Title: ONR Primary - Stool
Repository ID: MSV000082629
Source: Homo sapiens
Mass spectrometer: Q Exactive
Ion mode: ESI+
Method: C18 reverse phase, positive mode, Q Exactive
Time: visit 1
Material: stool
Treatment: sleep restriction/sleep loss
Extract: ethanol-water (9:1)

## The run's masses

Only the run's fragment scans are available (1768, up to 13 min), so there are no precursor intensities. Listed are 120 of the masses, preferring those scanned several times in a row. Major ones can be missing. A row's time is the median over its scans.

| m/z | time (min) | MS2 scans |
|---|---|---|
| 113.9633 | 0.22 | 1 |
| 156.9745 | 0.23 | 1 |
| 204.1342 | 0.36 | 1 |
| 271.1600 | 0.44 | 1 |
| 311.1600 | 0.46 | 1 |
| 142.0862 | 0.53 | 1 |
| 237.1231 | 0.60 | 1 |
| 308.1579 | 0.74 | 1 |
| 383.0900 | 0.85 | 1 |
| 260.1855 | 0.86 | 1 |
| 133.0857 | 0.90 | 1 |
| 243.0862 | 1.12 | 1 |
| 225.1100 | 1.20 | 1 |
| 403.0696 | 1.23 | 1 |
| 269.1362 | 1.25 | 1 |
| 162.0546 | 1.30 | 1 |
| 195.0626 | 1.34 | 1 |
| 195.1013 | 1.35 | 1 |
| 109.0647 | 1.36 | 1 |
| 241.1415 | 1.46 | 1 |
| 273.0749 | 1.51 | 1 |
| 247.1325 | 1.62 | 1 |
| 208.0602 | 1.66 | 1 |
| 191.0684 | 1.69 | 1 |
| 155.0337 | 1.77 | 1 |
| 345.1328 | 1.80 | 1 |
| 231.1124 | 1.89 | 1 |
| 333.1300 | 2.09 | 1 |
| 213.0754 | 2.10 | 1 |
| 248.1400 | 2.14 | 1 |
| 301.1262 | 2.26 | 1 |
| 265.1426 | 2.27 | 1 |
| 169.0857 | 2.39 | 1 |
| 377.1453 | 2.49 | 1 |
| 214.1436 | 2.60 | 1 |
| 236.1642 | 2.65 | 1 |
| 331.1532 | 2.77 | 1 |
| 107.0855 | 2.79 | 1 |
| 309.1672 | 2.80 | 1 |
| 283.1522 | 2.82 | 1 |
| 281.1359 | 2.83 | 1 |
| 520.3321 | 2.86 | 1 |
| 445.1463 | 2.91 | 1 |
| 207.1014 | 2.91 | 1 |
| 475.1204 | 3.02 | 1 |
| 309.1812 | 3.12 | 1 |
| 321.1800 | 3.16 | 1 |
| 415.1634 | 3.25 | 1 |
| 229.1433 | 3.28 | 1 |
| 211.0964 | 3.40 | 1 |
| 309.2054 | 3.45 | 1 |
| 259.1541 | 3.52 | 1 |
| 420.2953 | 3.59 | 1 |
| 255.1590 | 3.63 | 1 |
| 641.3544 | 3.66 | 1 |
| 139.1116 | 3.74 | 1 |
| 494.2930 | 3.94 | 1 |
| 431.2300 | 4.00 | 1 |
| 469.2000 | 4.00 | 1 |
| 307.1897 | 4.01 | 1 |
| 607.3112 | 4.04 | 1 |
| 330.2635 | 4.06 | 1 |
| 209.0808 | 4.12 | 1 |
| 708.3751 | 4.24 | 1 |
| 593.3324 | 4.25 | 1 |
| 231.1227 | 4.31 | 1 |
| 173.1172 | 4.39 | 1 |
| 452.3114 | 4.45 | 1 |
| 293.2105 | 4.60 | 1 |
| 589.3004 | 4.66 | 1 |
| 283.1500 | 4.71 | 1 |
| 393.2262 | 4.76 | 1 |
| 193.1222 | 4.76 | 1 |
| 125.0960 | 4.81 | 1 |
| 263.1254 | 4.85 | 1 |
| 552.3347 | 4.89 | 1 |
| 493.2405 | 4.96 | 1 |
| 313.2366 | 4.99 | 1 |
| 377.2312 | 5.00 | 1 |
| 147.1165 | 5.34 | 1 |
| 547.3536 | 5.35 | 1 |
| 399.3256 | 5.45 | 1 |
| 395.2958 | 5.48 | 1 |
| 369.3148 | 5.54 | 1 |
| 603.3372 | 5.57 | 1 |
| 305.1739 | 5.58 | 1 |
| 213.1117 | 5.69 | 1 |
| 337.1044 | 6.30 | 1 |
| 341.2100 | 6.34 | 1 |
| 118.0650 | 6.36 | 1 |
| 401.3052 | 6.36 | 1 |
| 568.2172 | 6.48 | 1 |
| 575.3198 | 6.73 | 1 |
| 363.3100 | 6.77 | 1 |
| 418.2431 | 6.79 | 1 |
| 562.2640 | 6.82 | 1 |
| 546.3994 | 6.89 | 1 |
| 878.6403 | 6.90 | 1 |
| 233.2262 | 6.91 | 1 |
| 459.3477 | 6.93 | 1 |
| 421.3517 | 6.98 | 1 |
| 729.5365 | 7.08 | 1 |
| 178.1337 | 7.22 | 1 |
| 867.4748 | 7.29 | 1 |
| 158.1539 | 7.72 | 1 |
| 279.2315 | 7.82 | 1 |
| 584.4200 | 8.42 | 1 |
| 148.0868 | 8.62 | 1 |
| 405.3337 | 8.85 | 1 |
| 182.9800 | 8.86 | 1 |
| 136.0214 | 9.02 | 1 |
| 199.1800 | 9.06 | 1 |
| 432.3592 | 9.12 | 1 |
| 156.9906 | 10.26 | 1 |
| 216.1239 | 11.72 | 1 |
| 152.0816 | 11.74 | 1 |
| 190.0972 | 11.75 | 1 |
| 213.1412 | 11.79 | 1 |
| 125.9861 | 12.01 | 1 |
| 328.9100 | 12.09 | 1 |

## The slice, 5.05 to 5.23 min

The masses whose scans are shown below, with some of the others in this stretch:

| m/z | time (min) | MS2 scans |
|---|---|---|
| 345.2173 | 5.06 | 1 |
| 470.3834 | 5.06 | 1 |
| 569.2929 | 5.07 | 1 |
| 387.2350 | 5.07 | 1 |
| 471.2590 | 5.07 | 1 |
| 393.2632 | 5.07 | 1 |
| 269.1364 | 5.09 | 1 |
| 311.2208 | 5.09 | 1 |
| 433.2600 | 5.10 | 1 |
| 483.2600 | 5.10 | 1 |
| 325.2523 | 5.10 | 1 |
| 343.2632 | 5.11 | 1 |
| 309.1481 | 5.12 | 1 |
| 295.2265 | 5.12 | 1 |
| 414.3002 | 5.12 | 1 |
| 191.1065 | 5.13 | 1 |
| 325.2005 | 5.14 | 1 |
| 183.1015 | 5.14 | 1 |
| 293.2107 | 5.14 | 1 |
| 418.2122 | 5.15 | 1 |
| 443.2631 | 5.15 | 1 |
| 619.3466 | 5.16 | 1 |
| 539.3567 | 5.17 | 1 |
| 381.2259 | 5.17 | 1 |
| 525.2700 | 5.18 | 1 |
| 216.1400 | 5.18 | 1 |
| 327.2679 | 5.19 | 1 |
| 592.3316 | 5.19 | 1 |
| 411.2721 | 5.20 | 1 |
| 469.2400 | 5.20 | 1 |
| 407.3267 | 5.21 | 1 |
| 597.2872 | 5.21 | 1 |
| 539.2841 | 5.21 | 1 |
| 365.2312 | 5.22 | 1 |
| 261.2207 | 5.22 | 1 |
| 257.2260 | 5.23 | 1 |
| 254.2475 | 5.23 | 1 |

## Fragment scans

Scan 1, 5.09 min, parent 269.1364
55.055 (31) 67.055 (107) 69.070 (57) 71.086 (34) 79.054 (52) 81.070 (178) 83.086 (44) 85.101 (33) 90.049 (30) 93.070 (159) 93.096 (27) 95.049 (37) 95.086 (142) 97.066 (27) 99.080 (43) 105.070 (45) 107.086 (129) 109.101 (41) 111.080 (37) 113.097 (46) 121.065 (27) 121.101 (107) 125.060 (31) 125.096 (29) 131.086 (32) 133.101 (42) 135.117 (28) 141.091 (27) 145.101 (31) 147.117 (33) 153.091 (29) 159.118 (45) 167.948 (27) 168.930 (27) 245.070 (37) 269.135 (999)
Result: Low-mass fragments fit 147.117 C11H15+, 145.101 C11H13+, 141.091 C8H13O2+, 133.101 C10H13+, 131.086 C10H11+, 125.096 C8H13O+, 125.060 C7H9O2+, 121.101 C9H13+, 121.065 C8H9O+, 113.097 C7H13O+, 111.080 C7H11O+, 109.101 C8H13+, 107.086 C8H11+, 105.070 C8H9+, 99.080 C6H11O+, 95.086 C7H11+, 95.049 C6H7O+, 93.070 C7H9+, 85.101 C6H13+, 83.086 C6H11+, 81.070 C6H9+, 79.054 C6H7+, 71.086 C5H11+, 69.070 C5H9+, 67.055 C5H7+, 55.055 C4H7+.

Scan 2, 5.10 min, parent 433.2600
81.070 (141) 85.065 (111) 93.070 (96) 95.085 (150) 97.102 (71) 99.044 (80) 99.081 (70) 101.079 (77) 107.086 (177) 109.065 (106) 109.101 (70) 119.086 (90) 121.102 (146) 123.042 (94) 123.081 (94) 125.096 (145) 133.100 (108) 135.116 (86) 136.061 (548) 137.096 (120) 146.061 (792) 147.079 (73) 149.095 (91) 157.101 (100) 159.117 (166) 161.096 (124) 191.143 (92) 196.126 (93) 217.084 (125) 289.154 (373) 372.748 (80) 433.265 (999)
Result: Low-mass fragments fit 159.117 C12H15+, 157.101 C12H13+, 137.096 C9H13O+, 136.061 C5H6N5+, 125.096 C8H13O+, 123.081 C8H11O+, 121.102 C9H13+, 119.086 C9H11+, 109.101 C8H13+, 109.065 C7H9O+, 107.086 C8H11+, 99.081 C6H11O+, 99.044 C5H7O2+, 97.102 C7H13+, 95.085 C7H11+, 93.070 C7H9+, 85.065 C5H9O+, 81.070 C6H9+.

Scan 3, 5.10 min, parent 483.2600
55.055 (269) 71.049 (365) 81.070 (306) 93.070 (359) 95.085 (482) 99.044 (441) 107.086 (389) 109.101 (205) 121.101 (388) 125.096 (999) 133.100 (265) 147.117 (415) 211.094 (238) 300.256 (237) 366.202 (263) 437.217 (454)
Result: Ranked ion formulas (unconfirmed): C25H39O9+ 0.13. Low-mass fragments fit 147.117 C11H15+, 125.096 C8H13O+, 121.101 C9H13+, 109.101 C8H13+, 107.086 C8H11+, 99.044 C5H7O2+, 95.085 C7H11+, 93.070 C7H9+, 81.070 C6H9+, 71.049 C4H7O+.

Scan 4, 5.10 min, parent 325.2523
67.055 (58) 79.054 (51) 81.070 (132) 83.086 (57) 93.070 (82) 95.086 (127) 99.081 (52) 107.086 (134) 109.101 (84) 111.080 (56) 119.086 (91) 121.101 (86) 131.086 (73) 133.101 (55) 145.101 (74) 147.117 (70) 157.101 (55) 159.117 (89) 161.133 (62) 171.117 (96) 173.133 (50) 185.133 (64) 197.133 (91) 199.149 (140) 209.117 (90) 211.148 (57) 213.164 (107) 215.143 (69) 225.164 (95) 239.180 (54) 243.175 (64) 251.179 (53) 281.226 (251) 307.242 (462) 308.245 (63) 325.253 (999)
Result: Ion formula C23H33O+; adduct and structure open. (p = 0.95).
Assigned peaks: 67.055 = C5H7+; 79.054 = C6H7+; 81.070 = C6H9+; 83.086 = C6H11+; 93.070 = C7H9+; 95.086 = C7H11+; 99.081 = C6H11O+; 107.086 = C8H11+; 109.101 = C8H13+; 111.080 = C7H11O+; 119.086 = C9H11+; 121.101 = C9H13+; 131.086 = C10H11+; 133.101 = C10H13+; 145.101 = C11H13+; 147.117 = C11H15+; 157.101 = C12H13+; 159.117 = C12H15+; 161.133 = C12H17+; 171.117 = C13H15+; 173.133 = C13H17+; 185.133 = C14H17+; 197.133 = C15H17+; 199.149 = C15H19+; 211.148 = C16H19+; 213.164 = C16H21+; 215.143 = C15H19O+; 225.164 = C17H21+; 239.180 = C18H23+ (C5H10O lost); 243.175 = C17H23O+ (C6H10 lost); 251.179 = C19H23+ (C4H10O lost); 281.226 = C21H29+ (C2H4O lost); 307.242 = C23H31+ (H2O lost); 325.253 = C23H33O+ (precursor)

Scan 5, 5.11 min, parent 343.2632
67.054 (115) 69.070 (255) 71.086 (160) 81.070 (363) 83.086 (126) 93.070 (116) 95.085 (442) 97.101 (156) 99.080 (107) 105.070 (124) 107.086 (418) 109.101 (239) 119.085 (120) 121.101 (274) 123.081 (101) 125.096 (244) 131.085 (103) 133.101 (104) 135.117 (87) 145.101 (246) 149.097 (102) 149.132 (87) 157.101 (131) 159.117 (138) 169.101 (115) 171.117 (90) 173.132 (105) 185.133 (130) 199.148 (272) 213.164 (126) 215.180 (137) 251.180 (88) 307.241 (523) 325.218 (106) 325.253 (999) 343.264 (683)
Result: Ion formula C23H35O2+; adduct and structure open. (p = 1.00). Class: Steroids and steroid derivatives.
Assigned peaks: 67.054 = C5H7+; 69.070 = C5H9+; 71.086 = C5H11+; 81.070 = C6H9+; 83.086 = C6H11+; 93.070 = C7H9+; 95.085 = C7H11+; 97.101 = C7H13+; 99.080 = C6H11O+; 105.070 = C8H9+; 107.086 = C8H11+; 109.101 = C8H13+; 119.085 = C9H11+; 121.101 = C9H13+; 123.081 = C8H11O+; 125.096 = C8H13O+; 131.085 = C10H11+; 133.101 = C10H13+; 135.117 = C10H15+; 145.101 = C11H13+; 149.097 = C10H13O+; 149.132 = C11H17+; 157.101 = C12H13+; 159.117 = C12H15+; 169.101 = C13H13+; 171.117 = C13H15+; 173.132 = C13H17+; 185.133 = C14H17+; 199.148 = C15H19+; 213.164 = C16H21+; 215.180 = C16H23+; 325.253 = C23H33O+ (H2O lost); 343.264 = C23H35O2+ (precursor)

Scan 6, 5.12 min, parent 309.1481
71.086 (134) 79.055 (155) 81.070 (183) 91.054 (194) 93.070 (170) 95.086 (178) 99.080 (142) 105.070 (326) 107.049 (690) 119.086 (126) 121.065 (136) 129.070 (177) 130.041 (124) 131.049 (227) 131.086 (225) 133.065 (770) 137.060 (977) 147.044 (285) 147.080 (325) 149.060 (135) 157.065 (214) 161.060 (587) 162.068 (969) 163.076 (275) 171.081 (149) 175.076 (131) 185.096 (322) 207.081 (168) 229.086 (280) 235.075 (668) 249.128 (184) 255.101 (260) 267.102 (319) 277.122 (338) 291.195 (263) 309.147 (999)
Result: Ion formula C20H21O3+; adduct and structure open. (p = 0.98).
Assigned peaks: 71.086 = C5H11+; 79.055 = C6H7+; 81.070 = C6H9+; 91.054 = C7H7+; 93.070 = C7H9+; 95.086 = C7H11+; 99.080 = C6H11O+; 105.070 = C8H9+; 107.049 = C7H7O+; 119.086 = C9H11+; 121.065 = C8H9O+; 129.070 = C10H9+; 130.041 = C9H6O+•; 131.049 = C9H7O+; 131.086 = C10H11+; 133.065 = C9H9O+; 137.060 = C8H9O2+; 147.044 = C9H7O2+; 147.080 = C10H11O+; 149.060 = C9H9O2+; 157.065 = C11H9O+; 161.060 = C10H9O2+; 162.068 = C10H10O2+•; 163.076 = C10H11O2+; 171.081 = C12H11O+; 175.076 = C11H11O2+; 185.096 = C13H13O+; 207.081 = C15H11O+; 229.086 = C14H13O3+ (C6H8 lost); 235.075 = C16H11O2+ (C4H10O lost); 249.128 = C18H17O+ (C2H4O2 lost); 255.101 = C16H15O3+ (C4H6 lost); 267.102 = C17H15O3+ (C3H6 lost); 277.122 = C19H17O2+ (CH4O lost); 309.147 = C20H21O3+ (precursor)

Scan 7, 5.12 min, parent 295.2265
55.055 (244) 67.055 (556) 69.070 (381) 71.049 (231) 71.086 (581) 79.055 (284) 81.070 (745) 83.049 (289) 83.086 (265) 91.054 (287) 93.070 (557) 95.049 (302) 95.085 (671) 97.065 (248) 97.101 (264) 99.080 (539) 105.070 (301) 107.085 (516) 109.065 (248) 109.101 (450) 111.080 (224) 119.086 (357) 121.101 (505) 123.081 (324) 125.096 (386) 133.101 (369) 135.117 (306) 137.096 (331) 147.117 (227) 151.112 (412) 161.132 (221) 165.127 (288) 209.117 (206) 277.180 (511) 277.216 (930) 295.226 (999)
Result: Ion formula C18H31O3+; adduct and structure open. (p = 1.00).
Assigned peaks: 55.055 = C4H7+; 67.055 = C5H7+; 69.070 = C5H9+; 71.049 = C4H7O+; 71.086 = C5H11+; 79.055 = C6H7+; 81.070 = C6H9+; 83.049 = C5H7O+; 83.086 = C6H11+; 91.054 = C7H7+; 93.070 = C7H9+; 95.049 = C6H7O+; 95.085 = C7H11+; 97.065 = C6H9O+; 97.101 = C7H13+; 99.080 = C6H11O+; 105.070 = C8H9+; 107.085 = C8H11+; 109.065 = C7H9O+; 109.101 = C8H13+; 111.080 = C7H11O+; 119.086 = C9H11+; 121.101 = C9H13+; 123.081 = C8H11O+; 125.096 = C8H13O+; 133.101 = C10H13+; 135.117 = C10H15+; 137.096 = C9H13O+; 147.117 = C11H15+; 151.112 = C10H15O+; 161.132 = C12H17+; 165.127 = C11H17O+; 209.117 = C12H17O3+ (C6H14 lost); 277.216 = C18H29O2+ (H2O lost); 295.226 = C18H31O3+ (precursor)

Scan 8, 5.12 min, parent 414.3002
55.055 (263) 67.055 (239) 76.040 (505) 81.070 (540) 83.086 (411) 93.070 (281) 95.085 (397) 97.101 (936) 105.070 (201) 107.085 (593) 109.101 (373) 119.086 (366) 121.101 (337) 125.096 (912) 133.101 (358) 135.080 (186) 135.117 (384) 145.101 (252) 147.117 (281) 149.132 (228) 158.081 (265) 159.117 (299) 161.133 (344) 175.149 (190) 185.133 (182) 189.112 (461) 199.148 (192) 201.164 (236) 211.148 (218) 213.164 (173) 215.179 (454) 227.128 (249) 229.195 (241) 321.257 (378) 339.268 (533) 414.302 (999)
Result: Best ion formula, uncertain: C26H40NO3+. (p = 0.78).
Assigned peaks: 55.055 = C4H7+; 67.055 = C5H7+; 76.040 = C2H6NO2+; 81.070 = C6H9+; 83.086 = C6H11+; 93.070 = C7H9+; 95.085 = C7H11+; 97.101 = C7H13+; 105.070 = C8H9+; 107.085 = C8H11+; 109.101 = C8H13+; 119.086 = C9H11+; 121.101 = C9H13+; 125.096 = C8H13O+; 133.101 = C10H13+; 135.080 = C9H11O+; 135.117 = C10H15+; 145.101 = C11H13+; 147.117 = C11H15+; 149.132 = C11H17+; 158.081 = C7H12NO3+; 159.117 = C12H15+; 161.133 = C12H17+; 175.149 = C13H19+; 185.133 = C14H17+; 199.148 = C15H19+; 201.164 = C15H21+; 211.148 = C16H19+; 213.164 = C16H21+; 215.179 = C16H23+; 229.195 = C17H25+; 321.257 = C24H33+ (C2H7NO3 lost); 339.268 = C24H35O+ (C2H5NO2 lost); 414.302 = C26H40NO3+ (precursor)

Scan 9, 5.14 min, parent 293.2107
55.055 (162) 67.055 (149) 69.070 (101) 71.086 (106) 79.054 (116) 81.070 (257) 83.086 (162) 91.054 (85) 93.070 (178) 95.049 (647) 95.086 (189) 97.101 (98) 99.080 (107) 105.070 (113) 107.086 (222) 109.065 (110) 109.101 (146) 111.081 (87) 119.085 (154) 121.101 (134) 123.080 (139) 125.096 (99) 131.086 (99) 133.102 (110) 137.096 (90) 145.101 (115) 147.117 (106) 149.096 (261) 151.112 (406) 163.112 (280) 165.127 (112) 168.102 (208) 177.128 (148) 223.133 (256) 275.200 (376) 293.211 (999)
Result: Ion formula C18H29O3+; adduct and structure open. (p = 1.00).
Assigned peaks: 55.055 = C4H7+; 67.055 = C5H7+; 69.070 = C5H9+; 71.086 = C5H11+; 79.054 = C6H7+; 81.070 = C6H9+; 83.086 = C6H11+; 91.054 = C7H7+; 93.070 = C7H9+; 95.049 = C6H7O+; 95.086 = C7H11+; 97.101 = C7H13+; 99.080 = C6H11O+; 105.070 = C8H9+; 107.086 = C8H11+; 109.065 = C7H9O+; 109.101 = C8H13+; 111.081 = C7H11O+; 119.085 = C9H11+; 121.101 = C9H13+; 123.080 = C8H11O+; 125.096 = C8H13O+; 131.086 = C10H11+; 133.102 = C10H13+; 137.096 = C9H13O+; 145.101 = C11H13+; 147.117 = C11H15+; 149.096 = C10H13O+; 151.112 = C10H15O+; 163.112 = C11H15O+; 165.127 = C11H17O+; 177.128 = C12H17O+; 223.133 = C13H19O3+ (C5H10 lost); 275.200 = C18H27O2+ (H2O lost); 293.211 = C18H29O3+ (precursor)

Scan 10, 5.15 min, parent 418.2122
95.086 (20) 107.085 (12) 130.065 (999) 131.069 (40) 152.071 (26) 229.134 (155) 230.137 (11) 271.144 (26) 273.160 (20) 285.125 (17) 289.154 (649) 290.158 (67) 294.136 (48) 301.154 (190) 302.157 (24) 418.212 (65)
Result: C25H28N3O3+; most likely C25H27N3O3 as [M+H]+. No structure assigned. (p = 0.89).
Assigned peaks: 130.065 = C9H8N+; 229.134 = C14H17N2O+; 289.154 = C16H21N2O3+; 301.154 = C17H21N2O3+; 418.212 = C25H28N3O3+ (precursor)

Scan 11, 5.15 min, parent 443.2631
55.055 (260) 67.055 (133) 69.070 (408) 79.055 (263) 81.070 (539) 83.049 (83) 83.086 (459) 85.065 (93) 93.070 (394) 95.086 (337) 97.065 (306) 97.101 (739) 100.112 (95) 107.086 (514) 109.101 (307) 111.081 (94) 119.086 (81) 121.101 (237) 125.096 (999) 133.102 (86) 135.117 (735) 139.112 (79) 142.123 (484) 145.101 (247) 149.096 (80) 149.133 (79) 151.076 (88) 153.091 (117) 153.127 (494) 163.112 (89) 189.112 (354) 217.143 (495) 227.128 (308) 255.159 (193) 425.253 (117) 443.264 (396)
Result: Ion formula C23H39O8+; adduct and structure open. (p = 0.93).
Assigned peaks: 55.055 = C4H7+; 67.055 = C5H7+; 69.070 = C5H9+; 79.055 = C6H7+; 81.070 = C6H9+; 83.049 = C5H7O+; 83.086 = C6H11+; 85.065 = C5H9O+; 93.070 = C7H9+; 95.086 = C7H11+; 97.065 = C6H9O+; 97.101 = C7H13+; 107.086 = C8H11+; 109.101 = C8H13+; 111.081 = C7H11O+; 119.086 = C9H11+; 121.101 = C9H13+; 125.096 = C8H13O+; 133.102 = C10H13+; 135.117 = C10H15+; 139.112 = C9H15O+; 145.101 = C11H13+; 149.096 = C10H13O+; 149.133 = C11H17+; 151.076 = C9H11O2+; 153.091 = C9H13O2+; 153.127 = C10H17O+; 163.112 = C11H15O+; 189.112 = C9H17O4+; 217.143 = C11H21O4+; 227.128 = C12H19O4+; 255.159 = C14H23O4+; 425.253 = C23H37O7+ (H2O lost); 443.264 = C23H39O8+ (precursor)

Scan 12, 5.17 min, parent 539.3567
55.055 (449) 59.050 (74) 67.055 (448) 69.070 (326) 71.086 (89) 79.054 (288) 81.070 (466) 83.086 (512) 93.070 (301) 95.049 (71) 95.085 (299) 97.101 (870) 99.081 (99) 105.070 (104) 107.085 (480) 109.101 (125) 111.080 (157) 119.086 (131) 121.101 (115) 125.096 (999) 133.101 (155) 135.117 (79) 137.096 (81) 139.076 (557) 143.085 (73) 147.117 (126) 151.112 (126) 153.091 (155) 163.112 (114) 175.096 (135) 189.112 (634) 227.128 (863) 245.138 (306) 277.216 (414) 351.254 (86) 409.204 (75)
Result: Best ion formula, uncertain: C30H51O8+. This scan alone may not settle the call. (p = 0.84).
Assigned peaks: 55.055 = C4H7+; 59.050 = C3H7O+; 67.055 = C5H7+; 69.070 = C5H9+; 71.086 = C5H11+; 79.054 = C6H7+; 81.070 = C6H9+; 83.086 = C6H11+; 93.070 = C7H9+; 95.049 = C6H7O+; 95.085 = C7H11+; 97.101 = C7H13+; 99.081 = C6H11O+; 105.070 = C8H9+; 107.085 = C8H11+; 109.101 = C8H13+; 111.080 = C7H11O+; 119.086 = C9H11+; 121.101 = C9H13+; 125.096 = C8H13O+; 133.101 = C10H13+; 135.117 = C10H15+; 137.096 = C9H13O+; 139.076 = C8H11O2+; 143.085 = C11H11+; 147.117 = C11H15+; 151.112 = C10H15O+; 153.091 = C9H13O2+; 163.112 = C11H15O+; 175.096 = C8H15O4+; 189.112 = C9H17O4+; 227.128 = C12H19O4+; 245.138 = C12H21O5+; 277.216 = C18H29O2+; 351.254 = C21H35O4+

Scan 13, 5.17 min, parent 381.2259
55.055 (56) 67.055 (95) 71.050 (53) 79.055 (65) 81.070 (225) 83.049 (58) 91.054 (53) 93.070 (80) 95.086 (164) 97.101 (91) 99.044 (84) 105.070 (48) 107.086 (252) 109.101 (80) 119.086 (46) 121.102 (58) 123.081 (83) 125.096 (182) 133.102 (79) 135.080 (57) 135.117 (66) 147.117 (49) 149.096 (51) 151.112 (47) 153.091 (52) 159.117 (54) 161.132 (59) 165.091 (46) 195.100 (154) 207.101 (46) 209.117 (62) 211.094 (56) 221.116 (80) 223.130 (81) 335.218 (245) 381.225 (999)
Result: Low-mass fragments fit 165.091 C10H13O2+, 161.132 C12H17+, 159.117 C12H15+, 151.112 C10H15O+, 149.096 C10H13O+, 147.117 C11H15+, 135.117 C10H15+, 125.096 C8H13O+, 123.081 C8H11O+, 121.102 C9H13+, 119.086 C9H11+, 109.101 C8H13+, 107.086 C8H11+, 105.070 C8H9+, 99.044 C5H7O2+, 97.101 C7H13+, 95.086 C7H11+, 93.070 C7H9+, 91.054 C7H7+, 83.049 C5H7O+, 81.070 C6H9+, 79.055 C6H7+, 71.050 C4H7O+, 67.055 C5H7+, 55.055 C4H7+.

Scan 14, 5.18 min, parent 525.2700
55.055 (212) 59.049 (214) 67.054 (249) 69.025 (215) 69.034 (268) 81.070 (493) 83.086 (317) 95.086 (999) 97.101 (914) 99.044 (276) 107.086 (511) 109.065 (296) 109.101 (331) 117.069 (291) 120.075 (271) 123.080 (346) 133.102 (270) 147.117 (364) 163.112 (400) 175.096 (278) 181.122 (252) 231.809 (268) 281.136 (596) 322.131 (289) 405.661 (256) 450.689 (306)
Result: Ranked ion formulas (unconfirmed): C28H37N4O6+ 0.13. Low-mass fragments fit 163.112 C11H15O+, 147.117 C11H15+, 133.102 C10H13+, 109.101 C8H13+, 109.065 C7H9O+, 107.086 C8H11+, 99.044 C5H7O2+, 97.101 C7H13+, 95.086 C7H11+, 83.086 C6H11+, 81.070 C6H9+, 67.054 C5H7+, 59.049 C3H7O+.

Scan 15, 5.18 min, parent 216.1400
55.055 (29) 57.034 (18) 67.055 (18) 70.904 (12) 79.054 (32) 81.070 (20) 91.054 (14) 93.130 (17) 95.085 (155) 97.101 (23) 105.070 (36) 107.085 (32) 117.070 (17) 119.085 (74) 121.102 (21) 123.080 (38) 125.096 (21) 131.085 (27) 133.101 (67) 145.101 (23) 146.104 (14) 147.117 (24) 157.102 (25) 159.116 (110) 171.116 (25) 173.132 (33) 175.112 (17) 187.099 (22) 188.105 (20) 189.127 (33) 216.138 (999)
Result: Best ion formula, uncertain: C14H18NO+. (p = 0.89).
Assigned peaks: 55.055 = C4H7+; 57.034 = C3H5O+; 67.055 = C5H7+; 79.054 = C6H7+; 81.070 = C6H9+; 91.054 = C7H7+; 95.085 = C7H11+; 97.101 = C7H13+; 105.070 = C8H9+; 107.085 = C8H11+; 117.070 = C9H9+ (C5H9NO lost); 119.085 = C9H11+ (C5H7NO lost); 121.102 = C9H13+ (C5H5NO lost); 123.080 = C8H11O+ (C6H7N lost); 125.096 = C8H13O+ (C6H5N lost); 131.085 = C10H11+ (C4H7NO lost); 133.101 = C10H13+ (C4H5NO lost); 145.101 = C11H13+ (C3H5NO lost); 147.117 = C11H15+ (C3H3NO lost); 157.102 = C12H13+ (C2H5NO lost); 159.116 = C12H15+ (C2H3NO lost); 171.116 = C13H15+ (CH3NO lost); 173.132 = C13H17+ (HNCO lost); 175.112 = C12H15O+ (C2H3N lost); 187.099 = C12H13NO+•; 189.127 = C13H17O+ (HCN lost); 216.138 = C14H18NO+ (precursor)

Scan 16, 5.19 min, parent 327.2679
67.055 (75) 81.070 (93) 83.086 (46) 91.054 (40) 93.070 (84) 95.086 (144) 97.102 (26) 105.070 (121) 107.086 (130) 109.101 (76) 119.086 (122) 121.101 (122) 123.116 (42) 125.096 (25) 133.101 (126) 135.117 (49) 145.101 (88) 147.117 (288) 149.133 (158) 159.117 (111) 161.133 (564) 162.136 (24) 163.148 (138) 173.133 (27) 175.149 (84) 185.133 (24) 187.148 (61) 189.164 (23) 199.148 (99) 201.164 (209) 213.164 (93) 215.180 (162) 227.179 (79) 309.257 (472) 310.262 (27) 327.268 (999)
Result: Ion formula C23H35O+; adduct and structure open. (p = 1.00). Class: Steroids and steroid derivatives.
Assigned peaks: 67.055 = C5H7+; 81.070 = C6H9+; 83.086 = C6H11+; 91.054 = C7H7+; 93.070 = C7H9+; 95.086 = C7H11+; 97.102 = C7H13+; 105.070 = C8H9+; 107.086 = C8H11+; 109.101 = C8H13+; 119.086 = C9H11+; 121.101 = C9H13+; 123.116 = C9H15+; 125.096 = C8H13O+; 133.101 = C10H13+; 135.117 = C10H15+; 145.101 = C11H13+; 147.117 = C11H15+; 149.133 = C11H17+; 159.117 = C12H15+; 161.133 = C12H17+; 163.148 = C12H19+; 173.133 = C13H17+; 175.149 = C13H19+; 185.133 = C14H17+; 187.148 = C14H19+; 189.164 = C14H21+; 199.148 = C15H19+; 201.164 = C15H21+; 213.164 = C16H21+; 215.180 = C16H23+; 227.179 = C17H23+; 309.257 = C23H33+ (H2O lost); 327.268 = C23H35O+ (precursor)

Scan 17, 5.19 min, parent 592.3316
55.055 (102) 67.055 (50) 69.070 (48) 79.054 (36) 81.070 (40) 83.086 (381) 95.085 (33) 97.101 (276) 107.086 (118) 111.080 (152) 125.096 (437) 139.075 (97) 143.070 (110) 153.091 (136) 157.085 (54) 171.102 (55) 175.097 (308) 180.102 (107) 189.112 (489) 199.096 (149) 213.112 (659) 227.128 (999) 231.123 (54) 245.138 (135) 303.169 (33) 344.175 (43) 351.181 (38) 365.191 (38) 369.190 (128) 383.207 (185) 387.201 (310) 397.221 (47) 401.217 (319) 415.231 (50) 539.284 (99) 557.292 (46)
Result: Best ion formula, uncertain: C28H50NO12+.
Assigned peaks: 55.055 = C4H7+; 67.055 = C5H7+; 69.070 = C5H9+; 83.086 = C6H11+; 97.101 = C7H13+; 107.086 = C8H11+; 111.080 = C7H11O+; 125.096 = C8H13O+; 139.075 = C8H11O2+; 143.070 = C7H11O3+; 153.091 = C9H13O2+; 157.085 = C8H13O3+; 171.102 = C9H15O3+; 175.097 = C8H15O4+; 180.102 = C10H14NO2+; 189.112 = C9H17O4+; 199.096 = C10H15O4+; 213.112 = C11H17O4+; 227.128 = C12H19O4+; 231.123 = C11H19O5+; 245.138 = C12H21O5+; 369.190 = C19H29O7+; 383.207 = C20H31O7+; 387.201 = C19H31O8+; 397.221 = C21H33O7+; 401.217 = C20H33O8+; 415.231 = C21H35O8+; 539.284 = C28H43O10+ (2 H2O + NH3 lost)

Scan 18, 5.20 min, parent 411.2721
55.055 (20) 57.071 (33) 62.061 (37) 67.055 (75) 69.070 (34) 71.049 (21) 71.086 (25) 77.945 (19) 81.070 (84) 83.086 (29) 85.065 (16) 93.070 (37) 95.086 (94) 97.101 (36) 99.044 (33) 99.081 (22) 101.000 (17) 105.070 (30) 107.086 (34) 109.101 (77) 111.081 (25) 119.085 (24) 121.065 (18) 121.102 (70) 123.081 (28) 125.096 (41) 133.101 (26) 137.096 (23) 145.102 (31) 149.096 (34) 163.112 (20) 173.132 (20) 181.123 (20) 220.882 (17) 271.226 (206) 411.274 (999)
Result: C23H39O6+; most likely C23H38O6 as [M+H]+. No structure assigned. This scan alone may not settle the call. (p = 0.71).
Assigned peaks: 55.055 = C4H7+; 57.071 = C4H9+; 67.055 = C5H7+; 69.070 = C5H9+; 71.049 = C4H7O+; 71.086 = C5H11+; 81.070 = C6H9+; 83.086 = C6H11+; 85.065 = C5H9O+; 93.070 = C7H9+; 95.086 = C7H11+; 97.101 = C7H13+; 99.044 = C5H7O2+; 99.081 = C6H11O+; 105.070 = C8H9+; 107.086 = C8H11+; 109.101 = C8H13+; 111.081 = C7H11O+; 119.085 = C9H11+; 121.065 = C8H9O+; 121.102 = C9H13+; 123.081 = C8H11O+; 125.096 = C8H13O+; 133.101 = C10H13+; 137.096 = C9H13O+; 145.102 = C11H13+; 149.096 = C10H13O+; 163.112 = C11H15O+; 173.132 = C13H17+; 271.226 = C16H31O3+; 411.274 = C23H39O6+ (precursor)

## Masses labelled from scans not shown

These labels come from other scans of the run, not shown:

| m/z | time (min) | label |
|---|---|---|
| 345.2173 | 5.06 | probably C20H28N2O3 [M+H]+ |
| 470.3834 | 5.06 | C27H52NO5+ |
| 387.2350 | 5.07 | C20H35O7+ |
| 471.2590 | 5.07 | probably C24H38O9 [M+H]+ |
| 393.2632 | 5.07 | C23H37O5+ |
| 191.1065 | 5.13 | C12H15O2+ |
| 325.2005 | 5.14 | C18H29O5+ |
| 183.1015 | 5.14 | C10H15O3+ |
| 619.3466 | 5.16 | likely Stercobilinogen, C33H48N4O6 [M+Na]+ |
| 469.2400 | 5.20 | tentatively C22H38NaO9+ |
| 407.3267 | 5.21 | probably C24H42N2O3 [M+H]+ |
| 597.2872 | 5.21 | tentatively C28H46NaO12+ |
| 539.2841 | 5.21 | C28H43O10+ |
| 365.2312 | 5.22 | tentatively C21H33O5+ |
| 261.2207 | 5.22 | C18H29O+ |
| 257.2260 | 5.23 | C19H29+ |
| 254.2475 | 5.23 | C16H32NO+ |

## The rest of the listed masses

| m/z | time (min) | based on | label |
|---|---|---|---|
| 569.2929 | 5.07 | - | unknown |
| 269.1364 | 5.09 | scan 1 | unknown |
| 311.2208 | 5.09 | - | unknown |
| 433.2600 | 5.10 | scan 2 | unknown |
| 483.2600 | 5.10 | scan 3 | unknown |
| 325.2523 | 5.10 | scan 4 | C23H33O+ |
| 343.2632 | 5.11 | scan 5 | C23H35O2+ |
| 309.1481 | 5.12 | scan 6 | C20H21O3+ |
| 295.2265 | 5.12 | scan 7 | C18H31O3+ |
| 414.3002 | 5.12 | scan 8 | tentatively C26H40NO3+ |
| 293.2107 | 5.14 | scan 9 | C18H29O3+ |
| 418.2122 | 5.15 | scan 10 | probably C25H27N3O3 [M+H]+ |
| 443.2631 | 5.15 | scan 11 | C23H39O8+ |
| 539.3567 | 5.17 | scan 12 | tentatively C30H51O8+ |
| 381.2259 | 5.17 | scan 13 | unknown |
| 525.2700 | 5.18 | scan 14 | unknown |
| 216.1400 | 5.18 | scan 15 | tentatively C14H18NO+ |
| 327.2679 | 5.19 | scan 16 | C23H35O+ |
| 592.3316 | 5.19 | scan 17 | tentatively C28H50NO12+ |
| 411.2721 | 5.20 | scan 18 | probably C23H38O6 [M+H]+ |